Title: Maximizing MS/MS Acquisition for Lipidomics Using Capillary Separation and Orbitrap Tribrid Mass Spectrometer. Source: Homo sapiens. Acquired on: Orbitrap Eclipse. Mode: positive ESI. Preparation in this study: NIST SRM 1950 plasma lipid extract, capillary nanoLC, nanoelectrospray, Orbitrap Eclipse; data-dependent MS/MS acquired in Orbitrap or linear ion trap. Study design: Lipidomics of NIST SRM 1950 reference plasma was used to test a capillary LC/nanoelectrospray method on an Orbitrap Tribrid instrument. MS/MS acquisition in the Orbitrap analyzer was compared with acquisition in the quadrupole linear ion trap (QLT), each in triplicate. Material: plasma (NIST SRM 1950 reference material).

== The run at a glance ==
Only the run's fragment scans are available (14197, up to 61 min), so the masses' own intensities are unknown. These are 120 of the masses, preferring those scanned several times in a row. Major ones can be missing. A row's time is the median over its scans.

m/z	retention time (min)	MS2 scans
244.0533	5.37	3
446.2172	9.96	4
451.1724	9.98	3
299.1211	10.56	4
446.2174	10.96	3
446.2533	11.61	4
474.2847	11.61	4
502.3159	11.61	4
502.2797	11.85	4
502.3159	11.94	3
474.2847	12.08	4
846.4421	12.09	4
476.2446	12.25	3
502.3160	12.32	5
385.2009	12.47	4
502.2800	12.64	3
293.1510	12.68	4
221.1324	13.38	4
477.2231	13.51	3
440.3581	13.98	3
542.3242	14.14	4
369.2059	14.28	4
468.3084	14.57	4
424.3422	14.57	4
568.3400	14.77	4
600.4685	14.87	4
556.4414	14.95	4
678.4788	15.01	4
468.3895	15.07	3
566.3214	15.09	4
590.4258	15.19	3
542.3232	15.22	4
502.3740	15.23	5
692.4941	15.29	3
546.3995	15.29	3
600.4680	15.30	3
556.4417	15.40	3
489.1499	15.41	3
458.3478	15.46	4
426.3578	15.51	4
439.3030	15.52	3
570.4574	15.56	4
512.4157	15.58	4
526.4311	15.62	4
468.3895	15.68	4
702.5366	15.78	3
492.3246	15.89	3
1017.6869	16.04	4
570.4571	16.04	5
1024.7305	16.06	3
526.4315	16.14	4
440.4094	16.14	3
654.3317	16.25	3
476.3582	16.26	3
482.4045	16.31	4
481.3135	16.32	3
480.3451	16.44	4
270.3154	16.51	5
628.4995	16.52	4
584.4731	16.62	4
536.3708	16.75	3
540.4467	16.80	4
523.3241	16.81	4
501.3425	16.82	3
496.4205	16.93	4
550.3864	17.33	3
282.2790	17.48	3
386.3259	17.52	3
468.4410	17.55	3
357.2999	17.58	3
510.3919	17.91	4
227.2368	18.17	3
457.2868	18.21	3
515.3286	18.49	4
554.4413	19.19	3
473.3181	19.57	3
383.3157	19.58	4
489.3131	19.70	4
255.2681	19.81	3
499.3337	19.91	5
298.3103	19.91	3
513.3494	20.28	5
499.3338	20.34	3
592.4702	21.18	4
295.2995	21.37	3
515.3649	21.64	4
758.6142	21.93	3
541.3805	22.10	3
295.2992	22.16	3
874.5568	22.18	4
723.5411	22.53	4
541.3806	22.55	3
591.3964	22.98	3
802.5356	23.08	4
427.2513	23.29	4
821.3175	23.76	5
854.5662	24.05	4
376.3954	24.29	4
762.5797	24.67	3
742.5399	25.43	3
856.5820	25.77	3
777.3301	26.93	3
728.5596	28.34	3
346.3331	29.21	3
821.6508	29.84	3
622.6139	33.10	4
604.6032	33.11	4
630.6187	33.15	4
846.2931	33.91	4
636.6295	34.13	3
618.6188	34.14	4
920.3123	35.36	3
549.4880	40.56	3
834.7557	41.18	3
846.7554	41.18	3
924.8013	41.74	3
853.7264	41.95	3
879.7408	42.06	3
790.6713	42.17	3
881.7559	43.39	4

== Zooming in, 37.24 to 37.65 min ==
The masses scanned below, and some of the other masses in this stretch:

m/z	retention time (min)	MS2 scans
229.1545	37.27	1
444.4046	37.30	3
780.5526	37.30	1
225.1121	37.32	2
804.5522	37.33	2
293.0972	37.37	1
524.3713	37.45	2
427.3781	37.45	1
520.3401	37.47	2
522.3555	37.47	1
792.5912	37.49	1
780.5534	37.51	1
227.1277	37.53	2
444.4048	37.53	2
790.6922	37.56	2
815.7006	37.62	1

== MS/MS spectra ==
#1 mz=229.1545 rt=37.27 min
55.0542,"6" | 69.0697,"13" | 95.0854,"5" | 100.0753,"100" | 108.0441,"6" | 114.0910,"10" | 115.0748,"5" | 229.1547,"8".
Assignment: Ion formula probably C11H21N2O3+.
Annotated peaks:
- 55.0542: C4H7+ loss of C7H14N2O3
- 69.0697: C5H9+ loss of C6H12N2O3
- 95.0854: C7H11+ loss of C4H10N2O3
- 100.0753: C5H10NO+ loss of C6H11NO2
- 108.0441: C6H6NO+
- 114.0910: C6H12NO+ loss of C5H9NO2
- 115.0748: C6H11O2+ loss of C5H10N2O
- 229.1547: C11H21N2O3+ (precursor)

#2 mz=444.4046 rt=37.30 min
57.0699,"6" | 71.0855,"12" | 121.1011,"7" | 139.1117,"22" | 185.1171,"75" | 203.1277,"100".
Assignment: C26H54NO4+; most likely C26H50O4 as [M+NH4]+. No structure assigned. Likely class: Fatty Acyls.
Annotated peaks:
- 57.0699: C4H9+
- 71.0855: C5H11+
- 121.1011: C9H13+
- 139.1117: C9H15O+
- 185.1171: C10H17O3+
- 203.1277: C10H19O4+
Possible structures for C26H50O4 [M+NH4]+ (probability):
- bis (2ethylhexyl) sebacate, CCCCC(CC)COC(=O)CCCCCCCCC(=O)OCC(CC)CCCC (0.22)
- Dioctyl sebacate, CCCCCCCCOC(=O)CCCCCCCCC(=O)OCCCCCCCC (0.08)
- none of these (0.70)

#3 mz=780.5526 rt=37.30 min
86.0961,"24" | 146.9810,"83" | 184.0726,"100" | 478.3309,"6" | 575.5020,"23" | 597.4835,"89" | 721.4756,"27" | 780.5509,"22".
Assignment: Ion formula C42H80NNaO8P+; adduct and structure open. Likely class: Glycerophospholipids.
Annotated peaks:
- 86.0961: C5H12N+
- 146.9810: C2H5NaO4P+
- 575.5020: C37H67O4+
- 721.4756: C39H71NaO8P+ loss of C3H9N
- 780.5509: C42H80NNaO8P+ (precursor)

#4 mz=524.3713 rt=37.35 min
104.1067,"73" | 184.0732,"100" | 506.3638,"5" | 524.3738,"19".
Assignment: Lipid: LPC 18:0 (C26H54NO7P, [M+H]+).
Annotated peaks:
- 104.1067: C5H14NO+
- 184.0732: C5H15NO4P+
- 524.3738: C26H55NO7P+ (precursor)

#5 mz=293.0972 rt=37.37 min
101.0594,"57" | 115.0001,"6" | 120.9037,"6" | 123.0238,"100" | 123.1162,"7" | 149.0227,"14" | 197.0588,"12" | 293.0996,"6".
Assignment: C19H14FO2+; most likely C19H13FO2 as [M+H]+. No structure assigned. Likely class: Benzene and substituted derivatives.
Annotated peaks:
- 123.0238: C7H4FO+ loss of C12H10O
- 197.0588: C13H9O2+ loss of C6H5F
- 293.0996: C19H14FO2+ (precursor)
Possible structures for C19H13FO2 [M+H]+ (probability):
- (2-fluorophenyl)-(4-phenoxyphenyl)methanone, O=C(c1ccc(Oc2ccccc2)cc1)c1ccccc1F (0.13)
- (4-fluorophenyl)-(4-phenoxyphenyl)methanone, O=C(c1ccc(F)cc1)c1ccc(Oc2ccccc2)cc1 (0.05)
- none of these (0.82)

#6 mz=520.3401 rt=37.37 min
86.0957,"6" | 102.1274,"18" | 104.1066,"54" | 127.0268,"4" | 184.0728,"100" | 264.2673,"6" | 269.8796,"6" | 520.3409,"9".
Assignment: lysophosphatidylcholine; LPC 18:2; C26H50NO7P; [M+H]+.
Annotated peaks:
- 86.0957: C5H12N+
- 102.1274: C6H16N+
- 104.1066: C5H14NO+
- 184.0728: C5H15NO4P+
- 264.2673: C18H34N+
- 520.3409: C26H51NO7P+ (precursor)

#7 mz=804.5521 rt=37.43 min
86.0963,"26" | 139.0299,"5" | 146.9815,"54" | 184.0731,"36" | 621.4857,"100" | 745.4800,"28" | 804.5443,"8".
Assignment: C44H80NNaO8P+; most likely C44H80NO8P as [M+Na]+. No structure assigned. Likely class: Glycerophospholipids.
Annotated peaks:
- 86.0963: C5H12N+
- 146.9815: C2H5NaO4P+
- 804.5443: C44H80NNaO8P+ (precursor)

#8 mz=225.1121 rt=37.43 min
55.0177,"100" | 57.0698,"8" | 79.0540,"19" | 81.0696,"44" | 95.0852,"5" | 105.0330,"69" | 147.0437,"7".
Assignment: Ion formula C12H17O4+; adduct and structure open.
Annotated peaks:
- 55.0177: C3H3O+ loss of C9H14O3
- 57.0698: C4H9+ loss of C8H8O4
- 79.0540: C6H7+ loss of C6H10O4
- 81.0696: C6H9+ loss of C6H8O4
- 95.0852: C7H11+ loss of C5H6O4
- 105.0330: C7H5O+ loss of C5H12O3
- 147.0437: C9H7O2+

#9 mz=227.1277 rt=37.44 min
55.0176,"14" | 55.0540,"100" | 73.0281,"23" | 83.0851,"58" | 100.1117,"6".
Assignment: C12H19O4+; most likely C12H18O4 as [M+H]+. No structure assigned.
Annotated peaks:
- 55.0176: C3H3O+ loss of C9H16O3
- 55.0540: C4H7+ loss of C8H12O4
- 73.0281: C3H5O2+ loss of C9H14O2
- 83.0851: C6H11+ loss of C6H8O4
Possible structures for C12H18O4 [M+H]+ (probability):
- 1,6-Bis(acryloyloxy)hexane, C=CC(=O)OCCCCCCOC(=O)C=C (0.49)
- (3-methyl-5-prop-2-enoyloxypentyl) prop-2-enoate, C=CC(=O)OCCC(C)CCOC(=O)C=C (0.07)
- 2-prop-2-enoyloxyhexyl prop-2-enoate, C=CC(=O)OCC(CCCC)OC(=O)C=C (0.04)
- 5-prop-2-enoyloxyhexyl prop-2-enoate, C=CC(=O)OCCCCC(C)OC(=O)C=C (0.04)
- none of these (0.36)

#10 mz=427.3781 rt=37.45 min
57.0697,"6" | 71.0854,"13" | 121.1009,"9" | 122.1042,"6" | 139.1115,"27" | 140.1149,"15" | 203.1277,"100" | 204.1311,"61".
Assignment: C26H51O4+; most likely C26H50O4 as [M+H]+. No structure assigned. Likely class: Fatty Acyls.
Annotated peaks:
- 57.0697: C4H9+
- 71.0854: C5H11+
- 121.1009: C9H13+
- 139.1115: C9H15O+
- 203.1277: C10H19O4+

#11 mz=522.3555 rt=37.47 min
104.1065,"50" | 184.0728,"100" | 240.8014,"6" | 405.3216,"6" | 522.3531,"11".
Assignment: Ion formula C26H53NO7P+; adduct and structure open.
Annotated peaks:
- 104.1065: C5H14NO+
- 184.0728: C5H15NO4P+
- 522.3531: C26H53NO7P+ (precursor)

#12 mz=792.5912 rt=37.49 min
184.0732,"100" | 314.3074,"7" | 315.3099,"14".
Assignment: Lipid: PC O-38:6 (C46H82NO7P, [M+H]+). Only the total of carbons and double bonds is known.
Annotated peaks:
- 184.0732: C5H15NO4P+

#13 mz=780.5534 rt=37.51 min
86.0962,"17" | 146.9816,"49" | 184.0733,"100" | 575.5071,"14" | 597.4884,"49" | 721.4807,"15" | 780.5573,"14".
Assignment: Ion formula C42H80NNaO8P+; adduct and structure open. Likely class: Glycerophospholipids.
Annotated peaks:
- 86.0962: C5H12N+
- 146.9816: C2H5NaO4P+
- 780.5573: C42H80NNaO8P+ (precursor)

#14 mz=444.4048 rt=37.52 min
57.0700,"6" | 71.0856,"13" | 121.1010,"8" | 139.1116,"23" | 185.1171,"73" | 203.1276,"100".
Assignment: Ion formula C26H54NO4+; adduct and structure open. Likely class: Fatty Acyls.
Annotated peaks:
- 57.0700: C4H9+
- 71.0856: C5H11+
- 121.1010: C9H13+
- 139.1116: C9H15O+
- 185.1171: C10H17O3+
- 203.1276: C10H19O4+

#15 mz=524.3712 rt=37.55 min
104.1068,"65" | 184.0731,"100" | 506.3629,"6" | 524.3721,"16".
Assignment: [M+H]+ of LPC 18:0, C26H54NO7P (rule-based lipid annotation).
Annotated peaks:
- 104.1068: C5H14NO+
- 184.0731: C5H15NO4P+
- 524.3721: C26H55NO7P+ (precursor)

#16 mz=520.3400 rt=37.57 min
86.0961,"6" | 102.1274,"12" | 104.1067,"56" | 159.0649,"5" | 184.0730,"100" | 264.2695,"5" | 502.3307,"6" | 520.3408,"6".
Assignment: lysophosphatidylcholine; LPC 18:2; C26H50NO7P; [M+H]+.
Annotated peaks:
- 86.0961: C5H12N+
- 102.1274: C6H16N+
- 104.1067: C5H14NO+
- 159.0649: C7H11O4+
- 184.0730: C5H15NO4P+
- 520.3408: C26H51NO7P+ (precursor)

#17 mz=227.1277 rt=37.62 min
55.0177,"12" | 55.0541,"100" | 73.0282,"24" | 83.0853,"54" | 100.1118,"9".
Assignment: C12H19O4+; most likely C12H18O4 as [M+H]+. No structure assigned.
Annotated peaks:
- 55.0177: C3H3O+ loss of C9H16O3
- 55.0541: C4H7+ loss of C8H12O4
- 73.0282: C3H5O2+ loss of C9H14O2
- 83.0853: C6H11+ loss of C6H8O4
Possible structures for C12H18O4 [M+H]+ (probability):
- 1,6-Bis(acryloyloxy)hexane, C=CC(=O)OCCCCCCOC(=O)C=C (0.49)
- (3-methyl-5-prop-2-enoyloxypentyl) prop-2-enoate, C=CC(=O)OCCC(C)CCOC(=O)C=C (0.07)
- 2-prop-2-enoyloxyhexyl prop-2-enoate, C=CC(=O)OCC(CCCC)OC(=O)C=C (0.04)
- 5-prop-2-enoyloxyhexyl prop-2-enoate, C=CC(=O)OCCCCC(C)OC(=O)C=C (0.04)
- none of these (0.36)

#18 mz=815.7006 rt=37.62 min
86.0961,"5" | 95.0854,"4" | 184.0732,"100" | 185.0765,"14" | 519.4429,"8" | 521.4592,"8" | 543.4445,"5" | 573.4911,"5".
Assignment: Level 3: SM 42:1;O2 | C47H95N2O6P | [M+H]+.
Annotated peaks:
- 86.0961: C5H12N+
- 95.0854: C7H11+
- 184.0732: C5H15NO4P+

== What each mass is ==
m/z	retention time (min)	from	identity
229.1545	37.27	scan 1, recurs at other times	tentatively C11H21N2O3+ (perhaps background, or a peak's tail)
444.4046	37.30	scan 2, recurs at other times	probably C26H50O4 [M+NH4]+ (perhaps background, or a peak's tail)
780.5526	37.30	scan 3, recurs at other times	C42H80NNaO8P+ (perhaps background, or a peak's tail)
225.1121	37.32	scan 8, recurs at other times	C12H17O4+ (perhaps background, or a peak's tail)
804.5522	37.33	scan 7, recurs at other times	probably C44H80NO8P [M+Na]+ (perhaps background, or a peak's tail)
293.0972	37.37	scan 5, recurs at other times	probably C19H13FO2 [M+H]+ (perhaps background, or a peak's tail)
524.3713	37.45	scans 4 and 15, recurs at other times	LPC 18:0, C26H54NO7P [M+H]+ (perhaps background, or a peak's tail)
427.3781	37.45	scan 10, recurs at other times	probably C26H50O4 [M+H]+ (perhaps background, or a peak's tail)
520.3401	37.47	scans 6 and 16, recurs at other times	LPC 18:2, C26H50NO7P [M+H]+ (perhaps background, or a peak's tail)
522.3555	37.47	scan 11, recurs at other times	C26H53NO7P+ (perhaps background, or a peak's tail)
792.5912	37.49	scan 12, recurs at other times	PC O-38:6, C46H82NO7P [M+H]+ (perhaps background, or a peak's tail)
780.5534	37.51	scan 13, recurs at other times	C42H80NNaO8P+ (perhaps background, or a peak's tail)
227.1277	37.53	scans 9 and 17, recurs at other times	probably C12H18O4 [M+H]+ (perhaps background, or a peak's tail)
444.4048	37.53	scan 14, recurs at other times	C26H54NO4+ (perhaps background, or a peak's tail)
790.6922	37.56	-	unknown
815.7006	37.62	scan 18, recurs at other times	SM 42:1;O2, C47H95N2O6P [M+H]+ (perhaps background, or a peak's tail)